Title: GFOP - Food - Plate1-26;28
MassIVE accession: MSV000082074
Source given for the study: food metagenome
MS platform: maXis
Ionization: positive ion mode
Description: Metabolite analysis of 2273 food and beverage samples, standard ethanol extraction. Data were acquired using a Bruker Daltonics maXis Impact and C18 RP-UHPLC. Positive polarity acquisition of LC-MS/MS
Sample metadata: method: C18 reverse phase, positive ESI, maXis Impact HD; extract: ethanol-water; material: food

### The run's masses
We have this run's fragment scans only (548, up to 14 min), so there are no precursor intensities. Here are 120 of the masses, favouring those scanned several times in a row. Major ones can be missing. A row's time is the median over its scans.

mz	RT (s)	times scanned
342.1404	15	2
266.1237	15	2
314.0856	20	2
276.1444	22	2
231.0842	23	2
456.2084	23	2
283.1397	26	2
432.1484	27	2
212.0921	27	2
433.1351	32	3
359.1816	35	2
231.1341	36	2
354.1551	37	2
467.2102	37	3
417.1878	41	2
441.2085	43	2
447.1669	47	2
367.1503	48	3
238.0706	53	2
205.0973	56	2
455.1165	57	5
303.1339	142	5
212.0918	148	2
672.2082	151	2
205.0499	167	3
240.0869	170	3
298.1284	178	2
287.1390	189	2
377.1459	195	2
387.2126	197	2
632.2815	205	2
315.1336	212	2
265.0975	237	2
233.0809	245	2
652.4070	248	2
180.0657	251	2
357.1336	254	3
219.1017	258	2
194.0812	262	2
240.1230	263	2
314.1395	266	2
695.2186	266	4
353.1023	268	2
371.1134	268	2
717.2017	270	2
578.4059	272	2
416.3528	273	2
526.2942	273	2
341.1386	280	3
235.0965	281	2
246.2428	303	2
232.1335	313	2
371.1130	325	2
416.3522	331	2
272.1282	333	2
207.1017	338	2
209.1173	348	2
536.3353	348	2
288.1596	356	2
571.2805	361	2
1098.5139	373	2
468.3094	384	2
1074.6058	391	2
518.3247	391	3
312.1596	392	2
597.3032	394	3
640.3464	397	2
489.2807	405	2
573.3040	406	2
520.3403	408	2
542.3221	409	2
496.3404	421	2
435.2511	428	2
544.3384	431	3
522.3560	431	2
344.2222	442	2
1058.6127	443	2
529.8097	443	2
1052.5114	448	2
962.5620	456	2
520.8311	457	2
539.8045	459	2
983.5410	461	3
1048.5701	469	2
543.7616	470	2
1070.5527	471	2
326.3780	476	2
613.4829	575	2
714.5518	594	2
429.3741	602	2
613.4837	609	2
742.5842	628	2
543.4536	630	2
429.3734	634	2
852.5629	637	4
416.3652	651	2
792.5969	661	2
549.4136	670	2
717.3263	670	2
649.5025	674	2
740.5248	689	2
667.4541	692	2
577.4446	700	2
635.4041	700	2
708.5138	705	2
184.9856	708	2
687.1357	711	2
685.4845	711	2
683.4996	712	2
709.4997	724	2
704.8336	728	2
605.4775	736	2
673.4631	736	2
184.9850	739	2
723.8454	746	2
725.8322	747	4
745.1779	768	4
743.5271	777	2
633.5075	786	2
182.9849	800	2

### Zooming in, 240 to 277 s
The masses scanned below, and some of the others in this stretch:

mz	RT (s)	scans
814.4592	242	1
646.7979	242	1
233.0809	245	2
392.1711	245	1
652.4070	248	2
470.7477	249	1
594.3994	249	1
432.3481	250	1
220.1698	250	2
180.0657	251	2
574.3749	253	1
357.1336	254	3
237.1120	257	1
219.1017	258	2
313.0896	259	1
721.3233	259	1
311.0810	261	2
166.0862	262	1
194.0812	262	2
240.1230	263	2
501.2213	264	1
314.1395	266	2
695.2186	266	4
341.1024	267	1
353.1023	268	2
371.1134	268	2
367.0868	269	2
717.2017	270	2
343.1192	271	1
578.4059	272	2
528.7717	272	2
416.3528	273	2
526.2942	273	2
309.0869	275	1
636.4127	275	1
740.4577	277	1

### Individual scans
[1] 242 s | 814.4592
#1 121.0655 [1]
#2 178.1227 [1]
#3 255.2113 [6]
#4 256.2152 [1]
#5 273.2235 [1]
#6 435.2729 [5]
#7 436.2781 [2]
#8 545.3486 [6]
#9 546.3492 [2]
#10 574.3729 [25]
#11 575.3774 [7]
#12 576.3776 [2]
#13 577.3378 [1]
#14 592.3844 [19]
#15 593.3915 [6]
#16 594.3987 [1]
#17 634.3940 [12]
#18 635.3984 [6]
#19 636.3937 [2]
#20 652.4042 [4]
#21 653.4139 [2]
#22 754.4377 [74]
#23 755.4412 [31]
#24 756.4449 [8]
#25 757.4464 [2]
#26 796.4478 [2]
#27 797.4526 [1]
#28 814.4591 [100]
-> Mass differences fit C2H4O2 to 754.4377, C6H12O6 to 634.3940.

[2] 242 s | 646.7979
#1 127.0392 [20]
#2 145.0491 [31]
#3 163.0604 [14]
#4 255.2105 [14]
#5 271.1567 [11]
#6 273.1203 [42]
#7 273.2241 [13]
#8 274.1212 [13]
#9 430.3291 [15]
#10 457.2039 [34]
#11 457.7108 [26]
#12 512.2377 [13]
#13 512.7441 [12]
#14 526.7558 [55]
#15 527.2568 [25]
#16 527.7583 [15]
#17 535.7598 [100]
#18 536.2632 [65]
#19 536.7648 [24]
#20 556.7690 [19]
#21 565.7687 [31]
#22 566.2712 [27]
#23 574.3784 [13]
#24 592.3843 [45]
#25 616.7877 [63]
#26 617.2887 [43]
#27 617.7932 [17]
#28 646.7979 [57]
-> Mass differences fit CH2O to 616.7877. Low-mass fragments fit 163.0604 C6H11O5+, 127.0392 C6H7O3+.

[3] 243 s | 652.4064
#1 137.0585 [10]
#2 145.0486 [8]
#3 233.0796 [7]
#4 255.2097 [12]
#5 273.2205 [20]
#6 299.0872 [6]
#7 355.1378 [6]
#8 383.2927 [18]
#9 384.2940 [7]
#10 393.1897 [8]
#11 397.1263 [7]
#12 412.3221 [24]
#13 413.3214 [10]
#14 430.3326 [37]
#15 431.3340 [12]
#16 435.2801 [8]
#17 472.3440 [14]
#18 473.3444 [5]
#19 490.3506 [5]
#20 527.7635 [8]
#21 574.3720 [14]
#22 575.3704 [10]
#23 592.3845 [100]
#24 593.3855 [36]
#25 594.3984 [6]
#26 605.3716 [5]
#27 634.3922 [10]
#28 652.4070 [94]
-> Likely formula C35H57NO10 ([M+H]+, ion C35H58NO10+).
Annotated peaks:
m/z 145.0486 C6H9O4+
m/z 273.2205 C19H29O+
m/z 355.1378 C17H23O8+
m/z 393.1897 C21H29O7+
m/z 412.3221 C27H42NO2+
m/z 430.3326 C27H44NO3+
m/z 472.3440 C29H46NO4+
m/z 592.3845 C33H54NO8+ loss of C2H4O2
m/z 594.3984 C33H56NO8+ loss of C2H2O2
m/z 652.4070 precursor
Ranked candidates for C35H57NO10 [M+H]+:
CC(=O)OC1CC(CO)CNC12OC1CC3C4CCC5CC(OC6OC(CO)C(O)C(O)C6O)CCC5(C)C4CCC3(C)C1C2C (in silico) (15%)
none of these (85%)

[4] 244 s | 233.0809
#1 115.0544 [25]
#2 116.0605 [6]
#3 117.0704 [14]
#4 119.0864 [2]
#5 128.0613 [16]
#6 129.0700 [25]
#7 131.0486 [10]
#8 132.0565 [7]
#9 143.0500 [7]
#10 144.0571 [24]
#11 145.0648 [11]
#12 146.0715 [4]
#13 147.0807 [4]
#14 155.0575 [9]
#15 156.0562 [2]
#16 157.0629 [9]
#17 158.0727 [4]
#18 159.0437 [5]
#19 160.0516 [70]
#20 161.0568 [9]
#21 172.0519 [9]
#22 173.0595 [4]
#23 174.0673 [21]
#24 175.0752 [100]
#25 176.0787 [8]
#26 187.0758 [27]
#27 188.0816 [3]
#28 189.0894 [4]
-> Ion formula C13H13O4+; adduct and structure open.
Annotated peaks:
m/z 115.0544 C9H7+
m/z 117.0704 C9H9+
m/z 128.0613 C10H8+•
m/z 129.0700 C10H9+
m/z 131.0486 C9H7O+
m/z 143.0500 C10H7O+ loss of C3H6O3
m/z 144.0571 C10H8O+•
m/z 145.0648 C10H9O+ loss of C3H4O3
m/z 147.0807 C10H11O+ loss of C3H2O3
m/z 159.0437 C10H7O2+ loss of C3H6O2
m/z 160.0516 C10H8O2+•
m/z 174.0673 C11H10O2+•
m/z 175.0752 C11H11O2+ loss of C2H2O2
m/z 187.0758 C12H11O2+ loss of CH2O2

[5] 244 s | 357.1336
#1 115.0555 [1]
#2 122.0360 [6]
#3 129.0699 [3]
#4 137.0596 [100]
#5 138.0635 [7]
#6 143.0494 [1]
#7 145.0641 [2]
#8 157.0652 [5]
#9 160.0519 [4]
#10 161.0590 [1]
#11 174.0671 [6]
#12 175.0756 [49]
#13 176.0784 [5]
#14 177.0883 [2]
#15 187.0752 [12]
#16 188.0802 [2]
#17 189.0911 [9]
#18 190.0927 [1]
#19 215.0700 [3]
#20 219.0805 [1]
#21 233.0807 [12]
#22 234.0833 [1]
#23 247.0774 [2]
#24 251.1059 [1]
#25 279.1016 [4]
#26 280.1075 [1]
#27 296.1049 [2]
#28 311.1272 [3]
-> Ion formula C20H21O6+; adduct and structure open. Class: Lignan lactones.
Annotated peaks:
m/z 137.0596 C8H9O2+
m/z 157.0652 C11H9O+
m/z 175.0756 C11H11O2+
m/z 187.0752 C12H11O2+
m/z 189.0911 C12H13O2+
m/z 233.0807 C13H13O4+

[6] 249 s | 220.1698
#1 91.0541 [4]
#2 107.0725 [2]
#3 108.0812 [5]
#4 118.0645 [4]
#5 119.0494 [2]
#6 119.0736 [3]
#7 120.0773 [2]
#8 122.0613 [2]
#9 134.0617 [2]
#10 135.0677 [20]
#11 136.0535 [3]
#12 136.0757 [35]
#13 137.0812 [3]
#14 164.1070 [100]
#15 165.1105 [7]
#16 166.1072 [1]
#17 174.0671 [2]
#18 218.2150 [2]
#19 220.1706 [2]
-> Tentatively 6-Ethoxy-2,3,4-trimethyl-1,2,3,4-tetrahydroquinoline, CCOc1ccc2c(c1)C(C)CC(C)(C)N2 (C14H21NO, [M+H]+). Class: Quinolines and derivatives.
Annotated peaks:
m/z 108.0812 C7H10N+
m/z 135.0677 C8H9NO+•
m/z 136.0757 C8H10NO+ loss of C6H12
m/z 164.1070 C10H14NO+ loss of C4H8
m/z 220.1706 precursor
Ranked candidates for C14H21NO [M+H]+:
6-Ethoxy-2,3,4-trimethyl-1,2,3,4-tetrahydroquinoline, CCOc1ccc2c(c1)C(C)CC(C)(C)N2 (57%)
8-ethoxy-2,2,4-trimethyl-3,4-dihydro-1H-quinoline, CCOc1cccc2c1NC(C)(C)CC2C (22%)
7-ethoxy-2,2,4-trimethyl-3,4-dihydro-1H-quinoline, CCOc1ccc2c(c1)NC(C)(C)CC2C (5%)
7-ethoxy-1,1,3-trimethyl-2,3-dihydroinden-4-amine, CCOc1ccc(N)c2c1C(C)(C)CC2C (4%)
none of these (12%)

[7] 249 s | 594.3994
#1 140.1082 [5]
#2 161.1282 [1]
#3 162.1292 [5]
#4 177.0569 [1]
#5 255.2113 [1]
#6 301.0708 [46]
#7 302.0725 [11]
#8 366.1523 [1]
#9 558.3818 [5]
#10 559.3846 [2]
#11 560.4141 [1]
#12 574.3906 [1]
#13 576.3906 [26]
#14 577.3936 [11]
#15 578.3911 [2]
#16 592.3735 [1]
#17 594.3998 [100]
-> Likely formula C33H55NO8 ([M+H]+, ion C33H56NO8+).
Annotated peaks:
m/z 301.0708 C16H13O6+
m/z 576.3906 C33H54NO7+ loss of H2O
m/z 594.3998 precursor

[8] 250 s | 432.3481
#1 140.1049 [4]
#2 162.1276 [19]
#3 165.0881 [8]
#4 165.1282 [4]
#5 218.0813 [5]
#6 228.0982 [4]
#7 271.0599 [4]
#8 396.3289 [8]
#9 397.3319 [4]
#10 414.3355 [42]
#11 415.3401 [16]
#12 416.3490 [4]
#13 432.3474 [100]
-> Ion formula C27H46NO3+; adduct and structure open. A better scan would help confirm this.
Annotated peaks:
m/z 162.1276 C11H16N+
m/z 165.1282 C11H17O+
m/z 414.3355 C27H44NO2+ loss of H2O
m/z 432.3474 precursor

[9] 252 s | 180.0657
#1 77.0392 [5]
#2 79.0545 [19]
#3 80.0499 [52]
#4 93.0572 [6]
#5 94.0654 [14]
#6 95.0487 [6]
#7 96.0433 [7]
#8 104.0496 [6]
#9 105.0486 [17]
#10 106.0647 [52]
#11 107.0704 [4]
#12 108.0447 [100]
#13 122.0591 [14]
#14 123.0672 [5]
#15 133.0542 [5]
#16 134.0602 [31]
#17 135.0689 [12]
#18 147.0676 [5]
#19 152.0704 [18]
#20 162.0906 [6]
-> Likely formula C9H9NO3 ([M+H]+, ion C9H10NO3+).
Annotated peaks:
m/z 77.0392 C6H5+
m/z 79.0545 C6H7+
m/z 80.0499 C5H6N+
m/z 94.0654 C6H8N+ loss of C3H2O3
m/z 95.0487 C6H7O+ loss of C3H3NO2
m/z 104.0496 C7H6N+ loss of C2H4O3
m/z 106.0647 C7H8N+ loss of C2H2O3
m/z 108.0447 C6H6NO+ loss of C3H4O2
m/z 122.0591 C7H8NO+ loss of C2H2O2
m/z 134.0602 C8H8NO+ loss of CH2O2
m/z 152.0704 C8H10NO2+ loss of CO

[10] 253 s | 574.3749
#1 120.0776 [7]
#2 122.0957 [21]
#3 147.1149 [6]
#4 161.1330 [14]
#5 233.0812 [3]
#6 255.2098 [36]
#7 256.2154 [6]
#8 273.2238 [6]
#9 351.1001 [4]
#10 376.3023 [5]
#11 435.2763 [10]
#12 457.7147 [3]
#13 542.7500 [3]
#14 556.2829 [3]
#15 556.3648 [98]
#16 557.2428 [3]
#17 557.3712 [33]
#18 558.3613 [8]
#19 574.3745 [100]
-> Mass differences fit H2O to 556.3648. Low-mass fragments fit 161.1330 C12H17+.

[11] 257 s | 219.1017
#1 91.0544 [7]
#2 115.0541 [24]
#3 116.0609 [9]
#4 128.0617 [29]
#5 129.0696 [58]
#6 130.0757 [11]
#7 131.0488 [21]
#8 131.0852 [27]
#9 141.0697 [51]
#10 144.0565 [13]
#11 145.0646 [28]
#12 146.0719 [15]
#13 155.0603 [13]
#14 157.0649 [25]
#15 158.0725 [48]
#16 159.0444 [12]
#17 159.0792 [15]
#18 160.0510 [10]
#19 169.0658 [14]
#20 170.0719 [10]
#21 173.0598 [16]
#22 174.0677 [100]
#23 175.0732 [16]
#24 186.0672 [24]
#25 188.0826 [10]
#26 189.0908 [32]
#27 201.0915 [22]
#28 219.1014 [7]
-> Ion formula C13H15O3+; adduct and structure open.
Annotated peaks:
m/z 91.0544 C7H7+
m/z 115.0541 C9H7+
m/z 128.0617 C10H8+•
m/z 129.0696 C10H9+ loss of C3H6O3
m/z 131.0488 C9H7O+ loss of C4H8O2
m/z 131.0852 C10H11+ loss of C3H4O3
m/z 141.0697 C11H9+ loss of C2H6O3
m/z 144.0565 C10H8O+•
m/z 145.0646 C10H9O+ loss of C3H6O2
m/z 146.0719 C10H10O+•
m/z 157.0649 C11H9O+ loss of C2H6O2
m/z 158.0725 C11H10O+•
m/z 159.0444 C10H7O2+ loss of C3H8O
m/z 169.0658 C12H9O+
m/z 173.0598 C11H9O2+ loss of C2H6O
m/z 174.0677 C11H10O2+•
m/z 186.0672 C12H10O2+•
m/z 188.0826 C12H12O2+•
m/z 189.0908 C12H13O2+ loss of CH2O
m/z 201.0915 C13H13O2+ loss of H2O
m/z 219.1014 precursor

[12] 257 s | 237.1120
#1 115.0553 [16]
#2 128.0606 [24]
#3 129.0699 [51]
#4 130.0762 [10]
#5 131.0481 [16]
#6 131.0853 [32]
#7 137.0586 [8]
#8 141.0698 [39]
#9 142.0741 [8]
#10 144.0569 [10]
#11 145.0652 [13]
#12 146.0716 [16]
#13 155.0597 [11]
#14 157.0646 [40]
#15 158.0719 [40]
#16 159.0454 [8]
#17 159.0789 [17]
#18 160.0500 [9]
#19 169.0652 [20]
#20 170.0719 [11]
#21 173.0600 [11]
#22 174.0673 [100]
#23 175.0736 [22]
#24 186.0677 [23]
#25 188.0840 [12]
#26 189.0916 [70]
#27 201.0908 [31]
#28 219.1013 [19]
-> Likely formula C13H16O4 ([M+H]+, ion C13H17O4+).
Annotated peaks:
m/z 129.0699 C10H9+
m/z 131.0853 C10H11+
m/z 141.0698 C11H9+
m/z 145.0652 C10H9O+ loss of C3H8O3
m/z 157.0646 C11H9O+
m/z 158.0719 C11H10O+•
m/z 169.0652 C12H9O+
m/z 170.0719 C12H10O+•
m/z 173.0600 C11H9O2+
m/z 174.0673 C11H10O2+•
m/z 186.0677 C12H10O2+•
m/z 188.0840 C12H12O2+•
m/z 189.0916 C12H13O2+ loss of CH4O2
m/z 201.0908 C13H13O2+ loss of 2 H2O
m/z 219.1013 C13H15O3+ loss of H2O
Ranked candidates for C13H16O4 [M+H]+:
COc1cc(C2OCC3COCC32)ccc1O (11%)
7,7-bis(hydroxymethyl)-3-methoxy-8H-naphthalen-2-ol, COc1cc2c(cc1O)CC(CO)(CO)C=C2 (3%)
none of these (86%)

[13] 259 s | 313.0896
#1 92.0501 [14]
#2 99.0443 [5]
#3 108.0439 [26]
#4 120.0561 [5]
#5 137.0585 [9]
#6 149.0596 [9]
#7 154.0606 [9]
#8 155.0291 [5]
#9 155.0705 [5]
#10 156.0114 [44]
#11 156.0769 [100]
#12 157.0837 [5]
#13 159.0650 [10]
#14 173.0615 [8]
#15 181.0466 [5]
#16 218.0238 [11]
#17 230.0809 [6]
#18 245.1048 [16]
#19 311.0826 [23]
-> Best ion formula, uncertain: C12H18NaO8+. A better scan would help confirm this. Some main peaks are unassigned, so the spectrum may be mixed.

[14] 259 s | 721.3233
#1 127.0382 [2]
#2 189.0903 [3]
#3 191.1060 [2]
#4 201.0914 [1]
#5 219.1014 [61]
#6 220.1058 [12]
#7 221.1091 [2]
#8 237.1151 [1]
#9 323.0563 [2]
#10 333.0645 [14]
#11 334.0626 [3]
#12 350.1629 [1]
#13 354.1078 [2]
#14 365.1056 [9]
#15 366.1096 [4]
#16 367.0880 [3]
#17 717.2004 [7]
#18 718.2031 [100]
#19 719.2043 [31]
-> Best ion formula, uncertain: C40H49O12+. Some main peaks are unassigned, so the spectrum may be mixed.

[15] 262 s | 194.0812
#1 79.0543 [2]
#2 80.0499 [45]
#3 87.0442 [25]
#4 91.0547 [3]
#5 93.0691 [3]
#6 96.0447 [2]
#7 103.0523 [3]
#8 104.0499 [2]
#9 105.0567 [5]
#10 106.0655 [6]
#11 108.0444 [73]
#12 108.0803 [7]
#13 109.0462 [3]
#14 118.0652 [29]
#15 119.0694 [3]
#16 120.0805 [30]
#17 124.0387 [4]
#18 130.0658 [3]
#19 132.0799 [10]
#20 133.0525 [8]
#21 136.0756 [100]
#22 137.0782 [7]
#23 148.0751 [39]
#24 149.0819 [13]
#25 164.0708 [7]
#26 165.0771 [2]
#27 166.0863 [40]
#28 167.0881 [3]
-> Ion formula C10H12NO3+; adduct and structure open.
Annotated peaks:
m/z 80.0499 C5H6N+
m/z 87.0442 C4H7O2+
m/z 106.0655 C7H8N+ loss of C3H4O3
m/z 108.0444 C6H6NO+ loss of C4H6O2
m/z 108.0803 C7H10N+ loss of C3H2O3
m/z 118.0652 C8H8N+ loss of C2H4O3
m/z 120.0805 C8H10N+ loss of C2H2O3
m/z 124.0387 C6H6NO2+ loss of C4H6O
m/z 132.0799 C9H10N+ loss of CH2O3
m/z 136.0756 C8H10NO+ loss of C2H2O2
m/z 148.0751 C9H10NO+ loss of CH2O2
m/z 164.0708 C9H10NO2+ loss of CH2O
m/z 166.0863 C9H12NO2+ loss of CO

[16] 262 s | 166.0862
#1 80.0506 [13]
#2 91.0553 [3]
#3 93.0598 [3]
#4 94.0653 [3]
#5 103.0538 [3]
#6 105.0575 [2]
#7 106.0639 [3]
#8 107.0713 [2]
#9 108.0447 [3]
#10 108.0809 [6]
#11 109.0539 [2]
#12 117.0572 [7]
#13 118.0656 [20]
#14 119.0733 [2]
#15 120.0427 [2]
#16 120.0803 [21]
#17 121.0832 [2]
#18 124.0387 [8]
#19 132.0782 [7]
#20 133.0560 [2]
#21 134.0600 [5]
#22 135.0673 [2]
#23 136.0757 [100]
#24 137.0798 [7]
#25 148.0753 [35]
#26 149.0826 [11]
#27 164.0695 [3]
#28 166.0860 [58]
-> Ion formula C9H12NO2+; adduct and structure open.
Annotated peaks:
m/z 108.0809 C7H10N+ loss of C2H2O2
m/z 118.0656 C8H8N+ loss of CH4O2
m/z 120.0803 C8H10N+ loss of CH2O2
m/z 124.0387 C6H6NO2+ loss of C3H6
m/z 134.0600 C8H8NO+ loss of CH4O
m/z 136.0757 C8H10NO+ loss of CH2O
m/z 148.0753 C9H10NO+ loss of H2O
m/z 149.0826 C9H11NO+•
m/z 166.0860 precursor

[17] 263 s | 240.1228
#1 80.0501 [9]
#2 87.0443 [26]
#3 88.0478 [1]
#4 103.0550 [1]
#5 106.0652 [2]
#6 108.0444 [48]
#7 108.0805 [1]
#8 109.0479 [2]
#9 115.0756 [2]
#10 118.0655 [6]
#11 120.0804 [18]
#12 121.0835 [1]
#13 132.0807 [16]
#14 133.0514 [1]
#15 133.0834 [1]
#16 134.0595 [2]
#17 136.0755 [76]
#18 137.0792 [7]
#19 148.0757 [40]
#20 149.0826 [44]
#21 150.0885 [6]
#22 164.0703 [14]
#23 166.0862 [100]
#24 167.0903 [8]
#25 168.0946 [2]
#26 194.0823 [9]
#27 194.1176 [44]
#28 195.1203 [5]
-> Likely formula C12H17NO4 ([M+H]+, ion C12H18NO4+).
Annotated peaks:
m/z 80.0501 C5H6N+
m/z 87.0443 C4H7O2+
m/z 108.0444 C6H6NO+
m/z 118.0655 C8H8N+
m/z 120.0804 C8H10N+
m/z 132.0807 C9H10N+
m/z 136.0755 C8H10NO+
m/z 148.0757 C9H10NO+ loss of C3H8O3
m/z 149.0826 C9H11NO+•
m/z 164.0703 C9H10NO2+ loss of C3H8O2
m/z 166.0862 C9H12NO2+ loss of C3H6O2
m/z 194.1176 C11H16NO2+ loss of CH2O2

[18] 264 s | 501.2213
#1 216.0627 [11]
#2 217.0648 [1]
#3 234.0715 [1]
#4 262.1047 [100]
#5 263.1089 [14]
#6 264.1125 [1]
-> Elutes with scan 17, and together they fit one molecule, C12H17NO4, as [M+H]+ there and [2M+Na]+ here. The ion is then C24H34N2NaO8+.
Annotated peaks:
m/z 216.0627 C10H11NNaO3+
m/z 262.1047 C12H17NNaO4+

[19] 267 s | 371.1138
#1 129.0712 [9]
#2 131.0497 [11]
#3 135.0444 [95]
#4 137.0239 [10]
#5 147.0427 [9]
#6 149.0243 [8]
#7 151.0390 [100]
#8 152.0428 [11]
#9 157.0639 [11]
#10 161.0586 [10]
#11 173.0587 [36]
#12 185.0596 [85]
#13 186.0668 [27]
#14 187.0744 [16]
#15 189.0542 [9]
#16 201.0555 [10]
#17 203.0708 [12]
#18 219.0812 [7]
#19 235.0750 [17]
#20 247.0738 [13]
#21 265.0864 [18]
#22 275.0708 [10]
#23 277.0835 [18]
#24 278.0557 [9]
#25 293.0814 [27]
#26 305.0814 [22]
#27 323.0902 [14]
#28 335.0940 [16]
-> [M+H]+ of C20H18O7; a weak lead is Oc1c(C2OCC3C(c4ccc5c(c4)OCO5)OCC23)ccc2c1OCO2 or something close to it. Class: Furanoid lignans.
Annotated peaks:
m/z 131.0497 C9H7O+
m/z 135.0444 C8H7O2+
m/z 137.0239 C7H5O3+
m/z 149.0243 C8H5O3+
m/z 151.0390 C8H7O3+
m/z 157.0639 C11H9O+
m/z 185.0596 C12H9O2+
m/z 186.0668 C12H10O2+•
m/z 189.0542 C11H9O3+
m/z 201.0555 C12H9O3+
m/z 203.0708 C12H11O3+
m/z 219.0812 C16H11O+
m/z 235.0750 C16H11O2+
m/z 265.0864 C17H13O3+
m/z 275.0708 C18H11O3+
m/z 293.0814 C18H13O4+ loss of C2H6O3
m/z 305.0814 C19H13O4+

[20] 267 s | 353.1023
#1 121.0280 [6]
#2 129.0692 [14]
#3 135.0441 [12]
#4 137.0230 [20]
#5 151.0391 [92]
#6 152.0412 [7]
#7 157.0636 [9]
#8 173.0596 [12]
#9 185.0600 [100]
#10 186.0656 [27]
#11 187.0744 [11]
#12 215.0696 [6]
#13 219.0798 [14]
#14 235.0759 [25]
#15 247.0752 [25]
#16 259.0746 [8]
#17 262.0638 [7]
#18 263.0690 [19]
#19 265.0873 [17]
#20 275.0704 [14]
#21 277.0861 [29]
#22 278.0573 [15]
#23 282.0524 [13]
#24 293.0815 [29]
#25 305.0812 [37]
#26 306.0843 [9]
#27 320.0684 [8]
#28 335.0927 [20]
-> Comes out with scan 19, and together they fit one molecule, C20H18O7, as [M+H]+ there and [M+H-H2O]+ here. The ion is then C20H17O6+.
Annotated peaks:
m/z 121.0280 C7H5O2+
m/z 129.0692 C10H9+
m/z 135.0441 C8H7O2+
m/z 137.0230 C7H5O3+
m/z 151.0391 C8H7O3+
m/z 173.0596 C11H9O2+
m/z 185.0600 C12H9O2+
m/z 187.0744 C12H11O2+
m/z 215.0696 C13H11O3+
m/z 219.0798 C16H11O+
m/z 235.0759 C16H11O2+
m/z 247.0752 C17H11O2+
m/z 259.0746 C18H11O2+ loss of C2H6O4
m/z 275.0704 C18H11O3+ loss of C2H6O3
m/z 277.0861 C18H13O3+ loss of C2H4O3
m/z 278.0573 C17H10O4+•
m/z 282.0524 C16H10O5+•
m/z 293.0815 C18H13O4+ loss of C2H4O2
m/z 305.0812 C19H13O4+ loss of CH4O2
m/z 335.0927 C20H15O5+ loss of H2O

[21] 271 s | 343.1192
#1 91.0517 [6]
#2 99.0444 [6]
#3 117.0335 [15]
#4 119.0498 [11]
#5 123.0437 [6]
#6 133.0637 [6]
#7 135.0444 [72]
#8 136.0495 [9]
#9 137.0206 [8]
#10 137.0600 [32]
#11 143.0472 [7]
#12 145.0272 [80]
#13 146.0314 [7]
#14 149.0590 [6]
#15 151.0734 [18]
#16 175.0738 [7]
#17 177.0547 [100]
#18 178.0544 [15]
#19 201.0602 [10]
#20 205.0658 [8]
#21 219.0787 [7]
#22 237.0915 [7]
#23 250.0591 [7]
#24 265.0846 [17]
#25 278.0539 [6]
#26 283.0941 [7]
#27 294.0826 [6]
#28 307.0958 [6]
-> Best ion formula, uncertain: C19H19O6+. A better scan would help confirm this.
Annotated peaks:
m/z 99.0444 C5H7O2+
m/z 117.0335 C8H5O+
m/z 119.0498 C8H7O+
m/z 123.0437 C7H7O2+
m/z 135.0444 C8H7O2+
m/z 137.0600 C8H9O2+
m/z 149.0590 C9H9O2+
m/z 177.0547 C10H9O3+
m/z 205.0658 C15H9O+
m/z 237.0915 C16H13O2+
m/z 307.0958 C19H15O4+ loss of 2 H2O
Ranked candidates for C19H18O6 [M+H]+:
Decarboxylated 8,5'-diferulic acid, COc1cc(C=Cc2cc(C=CC(=O)O)cc(OC)c2O)ccc1O (8%)
COc1cc(C=Cc2cc(O)c(OC)cc2C=CC(=O)O)ccc1O (5%)
none of these (87%)

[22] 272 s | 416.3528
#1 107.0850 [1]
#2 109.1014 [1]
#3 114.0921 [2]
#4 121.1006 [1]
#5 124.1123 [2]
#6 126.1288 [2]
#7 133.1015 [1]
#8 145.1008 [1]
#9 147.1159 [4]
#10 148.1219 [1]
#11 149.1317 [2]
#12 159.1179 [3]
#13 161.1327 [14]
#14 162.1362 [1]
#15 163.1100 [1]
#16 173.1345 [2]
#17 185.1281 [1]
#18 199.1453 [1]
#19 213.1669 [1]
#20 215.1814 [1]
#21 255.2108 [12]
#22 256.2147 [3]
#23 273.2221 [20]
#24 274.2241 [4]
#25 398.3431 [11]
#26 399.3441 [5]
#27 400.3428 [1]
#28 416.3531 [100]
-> Tentatively Tomatidine, CC1CCC2(NC1)OC1CC3C4CCC5CC(O)CCC5(C)C4CCC3(C)C1C2C (C27H45NO2, [M+H]+).
Annotated peaks:
m/z 109.1014 C8H13+
m/z 114.0921 C6H12NO+
m/z 121.1006 C9H13+
m/z 124.1123 C8H14N+
m/z 145.1008 C11H13+
m/z 147.1159 C11H15+
m/z 149.1317 C11H17+
m/z 161.1327 C12H17+
m/z 255.2108 C19H27+
m/z 273.2221 C19H29O+
m/z 398.3431 C27H44NO+ loss of H2O
m/z 416.3531 precursor
Ranked candidates for C27H45NO2 [M+H]+:
Tomatidine, CC1CCC2(NC1)OC1CC3C4CCC5CC(O)CCC5(C)C4CCC3(C)C1C2C (70%)
none of these (30%)

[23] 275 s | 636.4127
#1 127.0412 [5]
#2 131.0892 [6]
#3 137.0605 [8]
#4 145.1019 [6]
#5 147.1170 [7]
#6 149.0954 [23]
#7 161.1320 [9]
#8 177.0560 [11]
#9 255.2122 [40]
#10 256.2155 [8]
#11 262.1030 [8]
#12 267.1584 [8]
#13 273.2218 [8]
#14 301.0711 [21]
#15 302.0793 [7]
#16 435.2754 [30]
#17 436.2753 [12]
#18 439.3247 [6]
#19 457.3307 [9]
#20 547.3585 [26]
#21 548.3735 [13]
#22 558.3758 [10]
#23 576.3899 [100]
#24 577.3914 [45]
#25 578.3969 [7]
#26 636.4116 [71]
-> Likely formula C35H57NO9 ([M+H]+, ion C35H58NO9+).
Annotated peaks:
m/z 137.0605 C8H9O2+
m/z 145.1019 C11H13+
m/z 147.1170 C11H15+
m/z 149.0954 C10H13O+
m/z 161.1320 C12H17+
m/z 267.1584 C15H23O4+
m/z 273.2218 C19H29O+
m/z 301.0711 C16H13O6+
m/z 435.2754 C25H39O6+
m/z 457.3307 C29H45O4+
m/z 558.3758 C30H54O9+•
m/z 576.3899 C33H54NO7+ loss of C2H4O2
m/z 636.4116 precursor
Ranked candidates for C35H57NO9 [M+H]+:
CC(=O)OC1CC(C)CNC12OC1CC3C4CCC5CC(OC6OC(CO)C(O)C(O)C6O)CCC5(C)C4CCC3(C)C1C2C (in silico) (19%)
none of these (81%)

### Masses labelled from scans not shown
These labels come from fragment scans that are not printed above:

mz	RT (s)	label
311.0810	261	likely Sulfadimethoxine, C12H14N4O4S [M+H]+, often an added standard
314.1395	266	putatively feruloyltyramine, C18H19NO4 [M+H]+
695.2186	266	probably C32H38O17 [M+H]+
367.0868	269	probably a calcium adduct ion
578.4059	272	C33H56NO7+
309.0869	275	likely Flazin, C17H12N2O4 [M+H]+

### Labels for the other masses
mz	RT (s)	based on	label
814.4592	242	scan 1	not assigned
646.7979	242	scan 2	not assigned
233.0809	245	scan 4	C13H13O4+
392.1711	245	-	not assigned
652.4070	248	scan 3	probably C35H57NO10 [M+H]+
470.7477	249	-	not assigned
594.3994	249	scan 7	probably C33H55NO8 [M+H]+
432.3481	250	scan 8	probably C27H46NO3+
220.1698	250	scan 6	tentatively 6-Ethoxy-2,3,4-trimethyl-1,2,3,4-tetrahydroquinoline, C14H21NO [M+H]+, usually a lab contaminant
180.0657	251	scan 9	probably C9H9NO3 [M+H]+
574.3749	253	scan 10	not assigned
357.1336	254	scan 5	C20H21O6+
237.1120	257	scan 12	probably C13H16O4 [M+H]+
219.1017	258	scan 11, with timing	probably [M+H-H2O]+ of the molecule that gives 237.1120 (C13H16O4)
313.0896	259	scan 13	tentatively C12H18NaO8+ (the spectrum may be mixed)
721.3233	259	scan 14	tentatively C40H49O12+ (the spectrum may be mixed)
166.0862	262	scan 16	C9H12NO2+
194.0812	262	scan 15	C10H12NO3+
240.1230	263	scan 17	probably C12H17NO4 [M+H]+
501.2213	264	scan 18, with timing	probably [2M+Na]+ of the molecule that gives 240.1230 (C12H17NO4)
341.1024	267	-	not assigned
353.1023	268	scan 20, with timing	probably [M+H-H2O]+ of the molecule that gives 371.1134 (C20H18O7)
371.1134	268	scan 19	tentatively Oc1c(C2OCC3C(c4ccc5c(c4)OCO5)OCC23)ccc2c1OCO2 or an isomer, C20H18O7 [M+H]+
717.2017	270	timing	probably [M+Na]+ of the molecule that gives 695.2186 (C32H38O17)
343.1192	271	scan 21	tentatively C19H19O6+
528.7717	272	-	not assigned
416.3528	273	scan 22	tentatively Tomatidine, C27H45NO2 [M+H]+
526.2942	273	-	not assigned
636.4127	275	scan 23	probably C35H57NO9 [M+H]+
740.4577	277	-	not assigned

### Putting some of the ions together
- At 257 s, 2 masses probably come from one molecule, C13H16O4: 237.1120 [M+H]+ and 219.1017 [M+H-H2O]+.
- At 263 s, 2 masses probably come from one molecule, C12H17NO4: 240.1230 [M+H]+ and 501.2213 [2M+Na]+.
- At 266 s, 2 masses probably come from one molecule, C32H38O17: 695.2186 [M+H]+ and 717.2017 [M+Na]+.
- At 268 s, 2 masses probably come from one molecule, tentatively Oc1c(C2OCC3C(c4ccc5c(c4)OCO5)OCC23)ccc2c1OCO2 or an isomer (C20H18O7): 371.1134 [M+H]+ and 353.1023 [M+H-H2O]+.